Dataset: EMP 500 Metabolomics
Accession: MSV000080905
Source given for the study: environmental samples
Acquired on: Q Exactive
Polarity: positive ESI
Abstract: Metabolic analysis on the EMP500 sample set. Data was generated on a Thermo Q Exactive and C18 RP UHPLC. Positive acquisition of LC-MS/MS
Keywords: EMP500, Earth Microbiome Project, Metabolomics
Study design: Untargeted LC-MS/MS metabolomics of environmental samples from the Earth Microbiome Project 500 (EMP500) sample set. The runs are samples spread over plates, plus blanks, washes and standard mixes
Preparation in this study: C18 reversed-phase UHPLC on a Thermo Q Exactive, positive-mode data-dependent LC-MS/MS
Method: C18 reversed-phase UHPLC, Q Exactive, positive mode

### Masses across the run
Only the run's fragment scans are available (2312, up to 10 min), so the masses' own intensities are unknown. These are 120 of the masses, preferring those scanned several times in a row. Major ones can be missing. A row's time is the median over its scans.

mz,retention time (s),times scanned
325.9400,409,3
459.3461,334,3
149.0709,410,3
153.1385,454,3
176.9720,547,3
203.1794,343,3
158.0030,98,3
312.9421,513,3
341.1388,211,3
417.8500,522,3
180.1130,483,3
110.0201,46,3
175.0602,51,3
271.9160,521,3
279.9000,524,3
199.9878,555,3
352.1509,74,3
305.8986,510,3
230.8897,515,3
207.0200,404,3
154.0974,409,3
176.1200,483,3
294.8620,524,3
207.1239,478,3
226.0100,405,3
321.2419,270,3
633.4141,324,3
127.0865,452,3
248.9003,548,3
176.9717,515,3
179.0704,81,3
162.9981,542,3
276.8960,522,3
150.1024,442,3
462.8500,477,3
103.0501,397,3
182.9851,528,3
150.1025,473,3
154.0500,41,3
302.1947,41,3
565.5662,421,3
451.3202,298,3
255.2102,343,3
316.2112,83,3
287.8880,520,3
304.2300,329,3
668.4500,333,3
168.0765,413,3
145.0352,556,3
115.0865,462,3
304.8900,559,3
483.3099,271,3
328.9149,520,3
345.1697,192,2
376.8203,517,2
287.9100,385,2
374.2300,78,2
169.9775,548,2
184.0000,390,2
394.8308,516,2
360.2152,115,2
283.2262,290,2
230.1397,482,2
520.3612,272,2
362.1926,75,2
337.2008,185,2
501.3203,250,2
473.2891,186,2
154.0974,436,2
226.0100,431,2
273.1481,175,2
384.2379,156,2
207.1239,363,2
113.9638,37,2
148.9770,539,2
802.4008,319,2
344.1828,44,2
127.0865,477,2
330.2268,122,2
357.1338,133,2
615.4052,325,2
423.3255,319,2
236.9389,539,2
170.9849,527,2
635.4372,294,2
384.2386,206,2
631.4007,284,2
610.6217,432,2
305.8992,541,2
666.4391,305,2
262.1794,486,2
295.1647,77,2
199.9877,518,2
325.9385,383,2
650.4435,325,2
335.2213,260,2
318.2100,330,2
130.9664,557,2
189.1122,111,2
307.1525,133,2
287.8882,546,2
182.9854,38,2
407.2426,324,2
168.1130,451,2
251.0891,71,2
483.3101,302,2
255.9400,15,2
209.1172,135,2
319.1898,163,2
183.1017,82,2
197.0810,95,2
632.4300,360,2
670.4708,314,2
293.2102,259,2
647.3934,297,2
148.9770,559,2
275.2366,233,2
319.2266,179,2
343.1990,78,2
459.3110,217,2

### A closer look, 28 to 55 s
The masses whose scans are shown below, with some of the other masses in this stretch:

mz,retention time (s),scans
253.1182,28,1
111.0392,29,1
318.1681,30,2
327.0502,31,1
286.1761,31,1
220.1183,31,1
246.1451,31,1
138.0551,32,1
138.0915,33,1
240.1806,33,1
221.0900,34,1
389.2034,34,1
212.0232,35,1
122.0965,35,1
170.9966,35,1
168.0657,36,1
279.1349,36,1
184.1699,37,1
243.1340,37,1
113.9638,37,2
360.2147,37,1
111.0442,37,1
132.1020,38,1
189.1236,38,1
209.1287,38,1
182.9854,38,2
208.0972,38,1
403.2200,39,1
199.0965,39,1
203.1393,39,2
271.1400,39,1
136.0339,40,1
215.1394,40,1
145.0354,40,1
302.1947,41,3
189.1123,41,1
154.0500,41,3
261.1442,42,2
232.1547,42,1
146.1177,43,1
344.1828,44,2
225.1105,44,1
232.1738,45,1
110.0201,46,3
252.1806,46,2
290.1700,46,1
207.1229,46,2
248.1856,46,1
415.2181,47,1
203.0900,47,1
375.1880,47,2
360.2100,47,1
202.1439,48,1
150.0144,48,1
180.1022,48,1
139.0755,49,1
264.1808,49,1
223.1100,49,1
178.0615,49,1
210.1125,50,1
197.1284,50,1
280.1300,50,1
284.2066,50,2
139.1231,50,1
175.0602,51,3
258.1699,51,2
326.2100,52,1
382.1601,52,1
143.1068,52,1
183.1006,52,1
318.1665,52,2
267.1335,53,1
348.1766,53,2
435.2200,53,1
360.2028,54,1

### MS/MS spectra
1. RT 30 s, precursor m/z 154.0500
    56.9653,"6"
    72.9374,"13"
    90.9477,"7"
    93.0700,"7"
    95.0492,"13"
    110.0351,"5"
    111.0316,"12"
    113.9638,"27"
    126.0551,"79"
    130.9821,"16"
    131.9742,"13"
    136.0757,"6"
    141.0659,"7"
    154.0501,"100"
Ion C7H8NO3+, likely [M+H]+ of C7H7NO3; structure open.
Peaks:
95.0492: C6H7O+ (CHNO2 lost)
111.0316: C5H5NO2+•
126.0551: C6H8NO2+ (CO lost)
154.0501: C7H8NO3+ (precursor)
Possible structures for C7H7NO3 [M+H]+ (probability):
2-amino-5-methoxycyclohexa-2,5-diene-1,4-dione, COC1=CC(=O)C(N)=CC1=O, p=0.13
2-amino-6-methoxycyclohexa-2,5-diene-1,4-dione, COC1=CC(=O)C=C(N)C1=O, p=0.09
4-amino-5-methoxycyclohexa-3,5-diene-1,2-dione, COC1=CC(=O)C(=O)C=C1N, p=0.05
2-amino-3-methoxycyclohexa-2,5-diene-1,4-dione, COC1=C(N)C(=O)C=CC1=O, p=0.04
not listed, p=0.69

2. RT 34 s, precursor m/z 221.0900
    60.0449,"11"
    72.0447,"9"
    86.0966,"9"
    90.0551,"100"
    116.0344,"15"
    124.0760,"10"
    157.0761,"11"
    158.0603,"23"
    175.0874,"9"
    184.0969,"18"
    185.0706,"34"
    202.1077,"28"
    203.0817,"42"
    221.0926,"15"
Ion C11H13N2O3+, likely [M+H]+ of C11H12N2O3; structure open.
Peaks:
60.0449: C2H6NO+
72.0447: C3H6NO+
90.0551: C3H8NO2+
116.0344: C4H6NO3+
124.0760: C7H10NO+ (C4H3NO2 lost)
157.0761: C10H9N2+ (CH2O2 + H2O lost)
158.0603: C10H8NO+ (CH5NO2 lost)
175.0874: C10H11N2O+ (CH2O2 lost)
185.0706: C11H9N2O+ (2 H2O lost)
203.0817: C11H11N2O2+ (H2O lost)
221.0926: C11H13N2O3+ (precursor)

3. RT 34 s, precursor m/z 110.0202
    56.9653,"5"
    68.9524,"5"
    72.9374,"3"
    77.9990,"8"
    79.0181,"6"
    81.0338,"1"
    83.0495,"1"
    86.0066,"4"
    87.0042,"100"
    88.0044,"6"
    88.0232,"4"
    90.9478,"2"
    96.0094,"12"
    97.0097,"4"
Reads as inorganic or metal-containing ion. A better scan would help confirm this.

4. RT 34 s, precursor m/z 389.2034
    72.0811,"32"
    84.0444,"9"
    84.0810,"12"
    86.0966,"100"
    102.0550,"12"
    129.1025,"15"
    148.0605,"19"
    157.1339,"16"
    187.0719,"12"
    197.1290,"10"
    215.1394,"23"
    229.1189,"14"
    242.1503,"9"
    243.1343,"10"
Ion C16H29N4O7+, likely [M+H]+ of C16H28N4O7; structure open.
Peaks:
72.0811: C4H10N+
84.0444: C4H6NO+
84.0810: C5H10N+
86.0966: C5H12N+
102.0550: C4H8NO2+
129.1025: C6H13N2O+
148.0605: C5H10NO4+
157.1339: C8H17N2O+
187.0719: C7H11N2O4+
197.1290: C10H17N2O2+
215.1394: C10H19N2O3+
229.1189: C10H17N2O4+
242.1503: C11H20N3O3+
243.1343: C11H19N2O4+

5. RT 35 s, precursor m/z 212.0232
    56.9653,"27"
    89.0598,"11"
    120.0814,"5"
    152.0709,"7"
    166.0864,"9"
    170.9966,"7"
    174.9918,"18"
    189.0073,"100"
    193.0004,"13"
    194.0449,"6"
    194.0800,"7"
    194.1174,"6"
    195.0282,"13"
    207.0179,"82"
Reads as metal adduct ion.

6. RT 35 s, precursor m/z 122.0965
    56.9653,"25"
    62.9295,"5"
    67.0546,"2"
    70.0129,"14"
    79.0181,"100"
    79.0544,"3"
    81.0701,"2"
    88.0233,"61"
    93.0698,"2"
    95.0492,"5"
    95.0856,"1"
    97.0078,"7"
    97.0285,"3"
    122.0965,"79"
Composition C8H12N+; not identified further. A better scan would help confirm this. Some main peaks are unassigned, so the spectrum may be mixed.

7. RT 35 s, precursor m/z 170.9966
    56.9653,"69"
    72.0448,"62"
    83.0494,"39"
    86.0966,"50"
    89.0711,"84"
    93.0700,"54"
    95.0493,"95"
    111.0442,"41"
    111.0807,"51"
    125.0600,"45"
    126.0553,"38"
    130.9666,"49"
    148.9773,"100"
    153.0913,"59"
Reads as inorganic or metal-containing ion. A better scan would help confirm this.

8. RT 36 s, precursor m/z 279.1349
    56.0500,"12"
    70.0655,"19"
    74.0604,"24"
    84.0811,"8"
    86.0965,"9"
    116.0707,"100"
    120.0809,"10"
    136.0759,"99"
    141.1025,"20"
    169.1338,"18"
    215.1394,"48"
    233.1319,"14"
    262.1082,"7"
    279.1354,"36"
Level 3: C14H18N2O4 | [M+H]+ | tyrosyl-proline or isomer | NC(Cc1ccc(O)cc1)C(=O)N1CCCC1C(=O)O.
Peaks:
70.0655: C4H8N+
84.0811: C5H10N+
86.0965: C5H12N+
116.0707: C5H10NO2+
120.0809: C8H10N+
136.0759: C8H10NO+
262.1082: C14H16NO4+ (NH3 lost)
279.1354: C14H19N2O4+ (precursor)

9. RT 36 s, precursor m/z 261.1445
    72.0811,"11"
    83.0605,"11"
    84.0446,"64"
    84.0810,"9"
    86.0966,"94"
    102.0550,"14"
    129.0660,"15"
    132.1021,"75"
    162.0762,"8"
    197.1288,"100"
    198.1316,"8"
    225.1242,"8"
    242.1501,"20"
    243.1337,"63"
Ion C11H21N2O5+, likely [M+H]+ of C11H20N2O5; structure open.
Peaks:
72.0811: C4H10N+
83.0605: C4H7N2+
84.0446: C4H6NO+
84.0810: C5H10N+
86.0966: C5H12N+
102.0550: C4H8NO2+
129.0660: C5H9N2O2+
132.1021: C6H14NO2+
162.0762: C6H12NO4+ (C5H9NO lost)
197.1288: C10H17N2O2+ (CH2O2 + H2O lost)
225.1242: C11H17N2O3+ (2 H2O lost)
243.1337: C11H19N2O4+ (H2O lost)
Possible structures for C11H20N2O5 [M+H]+ (probability):
glutamylisoleucine, CCC(C)C(NC(=O)C(N)CCC(=O)O)C(=O)O, p=0.43
Glu-Leu, CC(C)CC(NC(=O)C(N)CCC(=O)O)C(=O)O, p=0.03
gamma-Glu-Ile, CCC(C)C(NC(=O)CCC(N)C(=O)O)C(=O)O, p=0.03
not listed, p=0.51

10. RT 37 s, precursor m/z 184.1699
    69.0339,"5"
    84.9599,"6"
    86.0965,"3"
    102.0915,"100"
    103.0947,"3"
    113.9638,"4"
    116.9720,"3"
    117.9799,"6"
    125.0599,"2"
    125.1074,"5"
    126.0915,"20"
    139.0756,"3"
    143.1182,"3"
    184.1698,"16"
Ion C11H22NO+, likely [M+H]+ of C11H21NO; structure open.
Peaks:
69.0339: C4H5O+
102.0915: C5H12NO+ (C6H10 lost)
126.0915: C7H12NO+ (C4H10 lost)
184.1698: C11H22NO+ (precursor)

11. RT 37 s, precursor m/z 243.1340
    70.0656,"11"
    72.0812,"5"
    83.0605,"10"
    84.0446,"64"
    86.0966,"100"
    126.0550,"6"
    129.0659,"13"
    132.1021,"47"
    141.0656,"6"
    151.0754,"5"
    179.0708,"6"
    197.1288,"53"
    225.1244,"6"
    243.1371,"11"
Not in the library, but it fragments like Pyroglutamylvaline (CC(C)C(NC(=O)C1CCC(=O)N1)C(=O)O) offset by +14.0157 = +CH2. Ion C11H19N2O4+, neutral C11H18N2O4. The link is tentative.
Peaks:
70.0656: C4H8N+
72.0812: C4H10N+
84.0446: C4H6NO+
86.0966: C5H12N+
129.0659: C5H9N2O2+
132.1021: C6H14NO2+
197.1288: C10H17N2O2+ (CH2O2 lost)
225.1244: C11H17N2O3+ (H2O lost)

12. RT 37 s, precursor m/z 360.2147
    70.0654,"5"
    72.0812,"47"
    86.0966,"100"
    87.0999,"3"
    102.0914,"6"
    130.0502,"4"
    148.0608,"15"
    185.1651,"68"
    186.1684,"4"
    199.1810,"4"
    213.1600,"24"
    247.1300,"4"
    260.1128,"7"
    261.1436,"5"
Ion C16H30N3O6+, likely [M+H]+ of C16H29N3O6; structure open. Class: Polypeptides.
Peaks:
70.0654: C4H8N+
72.0812: C4H10N+
86.0966: C5H12N+
102.0914: C5H12NO+
130.0502: C5H8NO3+
148.0608: C5H10NO4+
185.1651: C10H21N2O+
213.1600: C11H21N2O2+
247.1300: C10H19N2O5+
260.1128: C11H18NO6+
261.1436: C11H21N2O5+ (C5H9NO lost)
Possible structures for C16H29N3O6 [M+H]+ (probability):
Ile-Val-Glu, CCC(C)C(N)C(=O)NC(C(=O)NC(CCC(=O)O)C(=O)O)C(C)C, p=0.48
Leu-Val-Glu, CC(C)CC(N)C(=O)NC(C(=O)NC(CCC(=O)O)C(=O)O)C(C)C, p=0.06
Val-Ile-Glu, CCC(C)C(NC(=O)C(N)C(C)C)C(=O)NC(CCC(=O)O)C(=O)O, p=0.04
not listed, p=0.42

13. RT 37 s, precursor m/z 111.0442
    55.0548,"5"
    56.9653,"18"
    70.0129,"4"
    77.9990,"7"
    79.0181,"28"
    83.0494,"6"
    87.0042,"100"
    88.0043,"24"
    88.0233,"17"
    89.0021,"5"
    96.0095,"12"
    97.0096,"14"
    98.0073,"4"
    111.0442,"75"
Composition C6H7O2+; not identified further. A better scan would help confirm this. Some main peaks are unassigned, so the spectrum may be mixed.

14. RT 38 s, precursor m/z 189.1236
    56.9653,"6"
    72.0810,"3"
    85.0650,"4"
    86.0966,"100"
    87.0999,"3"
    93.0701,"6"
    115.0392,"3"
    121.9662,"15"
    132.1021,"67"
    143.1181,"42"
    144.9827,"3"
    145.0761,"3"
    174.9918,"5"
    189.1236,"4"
Ion C8H17N2O3+, likely [M+H]+ of C8H16N2O3; structure open.
Peaks:
85.0650: C5H9O+
86.0966: C5H12N+
93.0701: C7H9+
132.1021: C6H14NO2+ (C2H3NO lost)
143.1181: C7H15N2O+ (CH2O2 lost)
189.1236: C8H17N2O3+ (precursor)
Possible structures for C8H16N2O3 [M+H]+ (probability):
Gly-Leu, CC(C)CC(NC(=O)CN)C(=O)O, p=0.21
Gly-Ile, CCC(C)C(NC(=O)CN)C(=O)O, p=0.16
not listed, p=0.63

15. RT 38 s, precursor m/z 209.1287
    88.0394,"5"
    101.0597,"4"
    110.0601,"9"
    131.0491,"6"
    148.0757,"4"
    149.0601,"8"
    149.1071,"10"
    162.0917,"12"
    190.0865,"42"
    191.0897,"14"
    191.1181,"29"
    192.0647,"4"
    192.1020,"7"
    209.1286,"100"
Best ion formula, uncertain: C11H17N2O2+.
Peaks:
88.0394: C3H6NO2+
101.0597: C5H9O2+
110.0601: C6H8NO+ (C5H9NO lost)
131.0491: C9H7O+
148.0757: C9H10NO+ (C2H7NO lost)
149.0601: C9H9O2+ (C2H8N2 lost)
149.1071: C9H13N2+ (C2H4O2 lost)
162.0917: C10H12NO+ (CH5NO lost)
191.1181: C11H15N2O+ (H2O lost)
192.1020: C11H14NO2+ (NH3 lost)
209.1286: C11H17N2O2+ (precursor)

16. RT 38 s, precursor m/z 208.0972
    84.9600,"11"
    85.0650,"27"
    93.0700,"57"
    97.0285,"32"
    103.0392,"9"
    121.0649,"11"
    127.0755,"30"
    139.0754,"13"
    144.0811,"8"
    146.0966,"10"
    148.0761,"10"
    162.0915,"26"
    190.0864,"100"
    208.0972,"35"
Composition C11H14NO3+; not identified further. May be an in-source fragment.
Peaks:
85.0650: C5H9O+
93.0700: C7H9+
97.0285: C5H5O2+
103.0392: C4H7O3+
121.0649: C8H9O+ (C3H5NO2 lost)
127.0755: C7H11O2+ (C4H3NO lost)
139.0754: C8H11O2+ (C3H3NO lost)
144.0811: C10H10N+ (CH2O2 + H2O lost)
146.0966: C10H12N+ (CH2O3 lost)
148.0761: C9H10NO+ (C2H4O2 lost)
162.0915: C10H12NO+ (CH2O2 lost)
190.0864: C11H12NO2+ (H2O lost)
208.0972: C11H14NO3+ (precursor)

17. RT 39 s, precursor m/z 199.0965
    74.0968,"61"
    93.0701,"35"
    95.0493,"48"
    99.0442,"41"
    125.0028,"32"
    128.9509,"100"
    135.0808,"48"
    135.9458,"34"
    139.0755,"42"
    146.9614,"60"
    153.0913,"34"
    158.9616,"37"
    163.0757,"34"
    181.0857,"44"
Neutral losses: H2O to 181.0857, 2 H2O to 163.0757, C2H4O2 to 139.0755, CH2O2 + H2O to 135.0808. Low-mass fragments fit 135.0808 C9H11O+, 99.0442 C5H7O2+, 95.0493 C6H7O+, 93.0701 C7H9+.

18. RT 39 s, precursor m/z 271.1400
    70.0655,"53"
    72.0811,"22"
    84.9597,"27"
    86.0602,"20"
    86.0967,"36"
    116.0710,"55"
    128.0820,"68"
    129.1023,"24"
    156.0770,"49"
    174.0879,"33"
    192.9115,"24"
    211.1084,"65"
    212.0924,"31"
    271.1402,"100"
Best ion formula, uncertain: C11H19N4O4+.
Peaks:
70.0655: C4H8N+
72.0811: C4H10N+
86.0602: C4H8NO+
86.0967: C5H12N+
116.0710: C5H10NO2+
128.0820: C5H10N3O+
129.1023: C6H13N2O+
156.0770: C6H10N3O2+
174.0879: C6H12N3O3+ (C5H7NO lost)
211.1084: C10H15N2O3+ (CH4N2O lost)
212.0924: C10H14NO4+ (CH5N3 lost)
271.1402: C11H19N4O4+ (precursor)

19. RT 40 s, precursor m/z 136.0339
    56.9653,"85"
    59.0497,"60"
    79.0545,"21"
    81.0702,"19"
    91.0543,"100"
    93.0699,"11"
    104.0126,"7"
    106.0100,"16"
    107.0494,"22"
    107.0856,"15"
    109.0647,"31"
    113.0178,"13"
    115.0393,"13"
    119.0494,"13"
Low-mass fragments fit 91.0543 C7H7+.

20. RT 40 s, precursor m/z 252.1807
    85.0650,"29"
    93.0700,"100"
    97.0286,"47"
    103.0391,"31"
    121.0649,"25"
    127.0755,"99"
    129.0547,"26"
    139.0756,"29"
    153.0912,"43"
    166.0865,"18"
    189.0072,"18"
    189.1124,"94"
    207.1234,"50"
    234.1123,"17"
Tentative formulas, best first: C11H26NO5+, score 0.62. Assuming C11H26NO5+: fragment formulas: 207.1234 C9H19O5+, 189.1124 C9H17O4+, 153.0912 C9H13O2+, 139.0756 C8H11O2+, 129.0547 C6H9O3+, 127.0755 C7H11O2+, 121.0649 C8H9O+, 103.0391 C4H7O3+, 97.0286 C5H5O2+, 93.0700 C7H9+, 85.0650 C5H9O+. Neutral losses: C2H7N to 207.1234.

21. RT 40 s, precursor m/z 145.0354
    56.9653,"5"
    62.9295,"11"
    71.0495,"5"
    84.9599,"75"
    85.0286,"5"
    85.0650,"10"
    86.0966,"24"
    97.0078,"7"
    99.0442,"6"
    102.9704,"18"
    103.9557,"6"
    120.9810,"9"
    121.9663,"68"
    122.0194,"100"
Low-mass fragments fit 99.0442 C5H7O2+, 71.0495 C4H7O+.

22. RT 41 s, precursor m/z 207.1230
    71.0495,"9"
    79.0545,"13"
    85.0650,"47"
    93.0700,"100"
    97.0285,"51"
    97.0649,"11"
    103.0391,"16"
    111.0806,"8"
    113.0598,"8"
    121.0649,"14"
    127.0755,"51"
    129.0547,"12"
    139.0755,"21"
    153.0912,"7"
Composition C9H19O5+; not identified further.
Peaks:
71.0495: C4H7O+
79.0545: C6H7+
85.0650: C5H9O+
93.0700: C7H9+
97.0285: C5H5O2+
97.0649: C6H9O+
103.0391: C4H7O3+
111.0806: C7H11O+
113.0598: C6H9O2+
121.0649: C8H9O+
127.0755: C7H11O2+
129.0547: C6H9O3+
139.0755: C8H11O2+
153.0912: C9H13O2+ (3 H2O lost)

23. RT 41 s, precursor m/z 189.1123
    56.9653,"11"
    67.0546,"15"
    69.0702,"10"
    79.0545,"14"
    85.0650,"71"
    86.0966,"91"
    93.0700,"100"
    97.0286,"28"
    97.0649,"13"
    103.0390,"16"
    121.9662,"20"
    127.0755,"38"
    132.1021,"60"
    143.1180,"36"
Low-mass fragments fit 143.1180 C7H15N2O+, 132.1021 C6H14NO2+, 127.0755 C7H11O2+, 103.0390 C4H7O3+, 97.0649 C6H9O+, 86.0966 C5H12N+, 85.0650 C5H9O+, 69.0702 C5H9+, 67.0546 C5H7+.

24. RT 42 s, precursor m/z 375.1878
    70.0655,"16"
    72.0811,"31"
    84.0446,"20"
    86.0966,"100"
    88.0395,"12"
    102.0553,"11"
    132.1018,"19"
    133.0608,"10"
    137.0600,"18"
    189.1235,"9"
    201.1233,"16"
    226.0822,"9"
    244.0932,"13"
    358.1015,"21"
Ion C15H27N4O7+, likely [M+H]+ of C15H26N4O7; structure open.
Peaks:
70.0655: C4H8N+
72.0811: C4H10N+
84.0446: C4H6NO+
86.0966: C5H12N+
88.0395: C3H6NO2+
102.0553: C4H8NO2+
132.1018: C6H14NO2+
133.0608: C4H9N2O3+
137.0600: C8H9O2+
189.1235: C8H17N2O3+
201.1233: C9H17N2O3+
226.0822: C9H12N3O4+
244.0932: C9H14N3O5+

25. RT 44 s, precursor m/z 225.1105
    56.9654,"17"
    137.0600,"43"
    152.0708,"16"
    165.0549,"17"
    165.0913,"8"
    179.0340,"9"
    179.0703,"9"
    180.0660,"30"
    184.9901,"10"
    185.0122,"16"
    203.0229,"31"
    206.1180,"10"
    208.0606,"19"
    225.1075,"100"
Low-mass fragments fit 152.0708 C8H10NO2+.

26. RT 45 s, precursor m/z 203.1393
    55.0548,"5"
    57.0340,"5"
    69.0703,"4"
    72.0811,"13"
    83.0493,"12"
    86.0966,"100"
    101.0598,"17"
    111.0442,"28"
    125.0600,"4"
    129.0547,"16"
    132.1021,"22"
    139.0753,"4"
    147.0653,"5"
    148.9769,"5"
Ion C9H19N2O3+, likely [M+H]+ of C9H18N2O3; structure open. Class: Carboxylic acids and derivatives.
Peaks:
55.0548: C4H7+
57.0340: C3H5O+
69.0703: C5H9+
72.0811: C4H10N+
83.0493: C5H7O+
86.0966: C5H12N+
101.0598: C5H9O2+
111.0442: C6H7O2+
129.0547: C6H9O3+ (C3H10N2 lost)
132.1021: C6H14NO2+ (C3H5NO lost)
139.0753: C8H11O2+

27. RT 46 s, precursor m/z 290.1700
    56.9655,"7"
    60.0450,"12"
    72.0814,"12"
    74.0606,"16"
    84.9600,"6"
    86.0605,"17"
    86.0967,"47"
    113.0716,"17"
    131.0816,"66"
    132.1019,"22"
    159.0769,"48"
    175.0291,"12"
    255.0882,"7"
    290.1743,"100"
Tentative formulas, best first: C12H24N3O5+, score 0.77. If right, neutral C12H23N3O5, [M+H]+. Assuming C12H24N3O5+: assigned product ions: 159.0769 C6H11N2O3+, 132.1019 C6H14NO2+, 113.0716 C5H9N2O+, 86.0967 C5H12N+, 86.0605 C4H8NO+, 74.0606 C3H8NO+, 72.0814 C4H10N+, 60.0450 C2H6NO+.

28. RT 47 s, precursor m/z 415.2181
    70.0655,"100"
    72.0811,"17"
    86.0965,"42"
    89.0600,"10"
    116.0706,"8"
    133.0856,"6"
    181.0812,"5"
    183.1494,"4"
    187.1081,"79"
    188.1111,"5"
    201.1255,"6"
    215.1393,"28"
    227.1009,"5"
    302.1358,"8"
Ion C18H31N4O7+, likely [M+H]+ of C18H30N4O7; structure open.
Peaks:
70.0655: C4H8N+
72.0811: C4H10N+
86.0965: C5H12N+
89.0600: C4H9O2+
116.0706: C5H10NO2+
181.0812: C5H13N2O5+
183.1494: C10H19N2O+
187.1081: C8H15N2O3+
215.1393: C10H19N2O3+
302.1358: C12H20N3O6+

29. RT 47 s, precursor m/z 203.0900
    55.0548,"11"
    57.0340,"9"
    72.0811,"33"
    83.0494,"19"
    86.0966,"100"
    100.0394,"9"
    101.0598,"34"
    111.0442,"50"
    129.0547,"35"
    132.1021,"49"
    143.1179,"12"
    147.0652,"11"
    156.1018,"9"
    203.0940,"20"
Low-mass fragments fit 129.0547 C6H9O3+, 111.0442 C6H7O2+, 101.0598 C5H9O2+, 83.0494 C5H7O+, 72.0811 C4H10N+, 57.0340 C3H5O+, 55.0548 C4H7+.

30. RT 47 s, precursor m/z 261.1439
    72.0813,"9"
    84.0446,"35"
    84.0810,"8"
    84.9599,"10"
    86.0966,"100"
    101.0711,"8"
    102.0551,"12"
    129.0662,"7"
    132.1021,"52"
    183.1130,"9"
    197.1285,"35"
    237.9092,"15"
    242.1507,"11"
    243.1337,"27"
Ion C11H21N2O5+, likely [M+H]+ of C11H20N2O5; structure open.
Peaks:
72.0813: C4H10N+
84.0446: C4H6NO+
84.0810: C5H10N+
86.0966: C5H12N+
101.0711: C4H9N2O+
102.0551: C4H8NO2+
129.0662: C5H9N2O2+
132.1021: C6H14NO2+
183.1130: C9H15N2O2+ (C2H6O3 lost)
197.1285: C10H17N2O2+ (CH2O2 + H2O lost)
243.1337: C11H19N2O4+ (H2O lost)
Possible structures for C11H20N2O5 [M+H]+ (probability):
Glu-Leu, CC(C)CC(NC(=O)C(N)CCC(=O)O)C(=O)O, p=0.19
glutamylisoleucine, CCC(C)C(NC(=O)C(N)CCC(=O)O)C(=O)O, p=0.10
not listed, p=0.71

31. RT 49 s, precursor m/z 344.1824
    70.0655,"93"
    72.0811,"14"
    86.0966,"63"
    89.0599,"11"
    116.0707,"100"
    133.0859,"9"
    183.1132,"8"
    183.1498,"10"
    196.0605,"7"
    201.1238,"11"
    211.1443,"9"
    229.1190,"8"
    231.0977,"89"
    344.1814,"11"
Ion C15H26N3O6+, likely [M+H]+ of C15H25N3O6; structure open.
Peaks:
70.0655: C4H8N+
72.0811: C4H10N+
86.0966: C5H12N+
89.0599: C4H9O2+
116.0707: C5H10NO2+
183.1132: C9H15N2O2+
183.1498: C10H19N2O+
196.0605: C9H10NO4+
201.1238: C9H17N2O3+
211.1443: C11H19N2O2+
229.1190: C10H17N2O4+
231.0977: C9H15N2O5+
344.1814: C15H26N3O6+ (precursor)
Possible structures for C15H25N3O6 [M+H]+ (probability):
Ile-Asp-Pro, CCC(C)C(N)C(=O)NC(CC(=O)O)C(=O)N1CCCC1C(=O)O, p=0.49
Leu-Asp-Pro, CC(C)CC(N)C(=O)NC(CC(=O)O)C(=O)N1CCCC1C(=O)O, p=0.11
not listed, p=0.40

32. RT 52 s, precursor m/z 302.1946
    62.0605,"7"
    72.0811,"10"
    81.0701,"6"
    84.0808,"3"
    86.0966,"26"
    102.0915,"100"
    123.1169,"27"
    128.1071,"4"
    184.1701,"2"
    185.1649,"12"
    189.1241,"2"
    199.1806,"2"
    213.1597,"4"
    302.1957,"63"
Ion C15H28NO5+, likely [M+H]+ of C15H27NO5; structure open.
Peaks:
62.0605: C2H8NO+
72.0811: C4H10N+
81.0701: C6H9+
86.0966: C5H12N+
102.0915: C5H12NO+
123.1169: C9H15+
128.1071: C7H14NO+
302.1957: C15H28NO5+ (precursor)
Possible structures for C15H27NO5 [M+H]+ (probability):
CC1(C)CC(OC(=O)CCC(=O)O)CC(C)(C)N1CCO, p=0.18
CCON1C(C)(C)CC(OC(=O)CCC(=O)O)CC1(C)C, p=0.05
not listed, p=0.77

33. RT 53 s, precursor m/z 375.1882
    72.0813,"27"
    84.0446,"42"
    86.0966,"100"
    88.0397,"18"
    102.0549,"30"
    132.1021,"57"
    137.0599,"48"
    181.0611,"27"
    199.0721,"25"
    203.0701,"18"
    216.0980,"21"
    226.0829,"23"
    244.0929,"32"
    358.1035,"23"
Ion C15H27N4O7+, likely [M+H]+ of C15H26N4O7; structure open.
Peaks:
72.0813: C4H10N+
84.0446: C4H6NO+
86.0966: C5H12N+
88.0397: C3H6NO2+
102.0549: C4H8NO2+
132.1021: C6H14NO2+
137.0599: C8H9O2+
181.0611: C8H9N2O3+
199.0721: C8H11N2O4+
203.0701: C12H11O3+
216.0980: C8H14N3O4+
226.0829: C9H12N3O4+
244.0929: C9H14N3O5+

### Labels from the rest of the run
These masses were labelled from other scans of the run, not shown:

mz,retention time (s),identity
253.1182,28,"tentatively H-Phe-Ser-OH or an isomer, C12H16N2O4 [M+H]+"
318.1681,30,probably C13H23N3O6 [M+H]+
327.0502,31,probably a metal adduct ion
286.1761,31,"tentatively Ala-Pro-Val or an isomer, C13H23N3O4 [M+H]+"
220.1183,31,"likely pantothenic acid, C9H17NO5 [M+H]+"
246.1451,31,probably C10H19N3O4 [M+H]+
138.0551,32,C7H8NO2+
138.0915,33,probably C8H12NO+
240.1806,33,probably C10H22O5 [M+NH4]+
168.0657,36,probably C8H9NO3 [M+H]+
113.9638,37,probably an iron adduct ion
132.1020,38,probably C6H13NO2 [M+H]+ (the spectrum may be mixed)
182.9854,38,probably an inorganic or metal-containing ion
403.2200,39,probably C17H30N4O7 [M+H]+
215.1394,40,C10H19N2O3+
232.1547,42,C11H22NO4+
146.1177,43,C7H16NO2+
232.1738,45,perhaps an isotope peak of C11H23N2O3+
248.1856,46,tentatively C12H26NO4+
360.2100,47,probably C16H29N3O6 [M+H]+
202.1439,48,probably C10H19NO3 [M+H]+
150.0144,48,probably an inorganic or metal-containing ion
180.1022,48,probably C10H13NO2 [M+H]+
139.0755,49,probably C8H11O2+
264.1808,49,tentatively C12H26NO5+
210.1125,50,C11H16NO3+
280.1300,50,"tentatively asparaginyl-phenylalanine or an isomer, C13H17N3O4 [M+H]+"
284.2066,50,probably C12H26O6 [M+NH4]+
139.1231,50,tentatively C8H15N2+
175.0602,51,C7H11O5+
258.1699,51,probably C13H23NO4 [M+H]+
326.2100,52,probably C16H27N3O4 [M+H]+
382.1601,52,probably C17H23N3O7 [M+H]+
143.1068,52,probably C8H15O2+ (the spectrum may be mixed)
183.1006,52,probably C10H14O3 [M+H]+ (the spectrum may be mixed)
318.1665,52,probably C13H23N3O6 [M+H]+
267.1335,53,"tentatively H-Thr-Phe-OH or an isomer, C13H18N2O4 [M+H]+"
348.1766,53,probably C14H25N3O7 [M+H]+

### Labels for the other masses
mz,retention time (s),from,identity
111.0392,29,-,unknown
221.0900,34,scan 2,probably C11H12N2O3 [M+H]+
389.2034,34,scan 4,probably C16H28N4O7 [M+H]+
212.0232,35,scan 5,probably a metal adduct ion
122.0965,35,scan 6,probably C8H12N+ (the spectrum may be mixed)
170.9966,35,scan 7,probably an inorganic or metal-containing ion
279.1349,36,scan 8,"tentatively tyrosyl-proline or an isomer, C14H18N2O4 [M+H]+"
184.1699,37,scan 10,probably C11H21NO [M+H]+
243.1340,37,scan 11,C11H19N2O4+
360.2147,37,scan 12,probably C16H29N3O6 [M+H]+
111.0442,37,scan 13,probably C6H7O2+ (the spectrum may be mixed)
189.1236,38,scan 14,probably C8H16N2O3 [M+H]+
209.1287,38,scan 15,tentatively C11H17N2O2+
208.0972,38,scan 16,C11H14NO3+
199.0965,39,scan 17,unknown
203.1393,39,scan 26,probably C9H18N2O3 [M+H]+
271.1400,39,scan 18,tentatively C11H19N4O4+
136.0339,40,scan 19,unknown
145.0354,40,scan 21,unknown
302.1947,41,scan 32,probably C15H27NO5 [M+H]+
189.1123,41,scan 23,unknown
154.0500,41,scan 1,probably C7H7NO3 [M+H]+
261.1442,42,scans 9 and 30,probably C11H20N2O5 [M+H]+
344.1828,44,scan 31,probably C15H25N3O6 [M+H]+
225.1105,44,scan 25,unknown
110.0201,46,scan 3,probably an inorganic or metal-containing ion
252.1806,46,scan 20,unknown
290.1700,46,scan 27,unknown
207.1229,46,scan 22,C9H19O5+
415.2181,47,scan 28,probably C18H30N4O7 [M+H]+
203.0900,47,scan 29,unknown
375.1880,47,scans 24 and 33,probably C15H26N4O7 [M+H]+
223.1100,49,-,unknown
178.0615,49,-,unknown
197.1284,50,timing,probably [M+NH4]+ of the molecule that gives 180.1022 (C10H13NO2)
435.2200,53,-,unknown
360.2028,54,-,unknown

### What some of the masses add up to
- At 48 s, 2 masses probably come from one molecule, C10H13NO2: 180.1022 [M+H]+ and 197.1284 [M+NH4]+.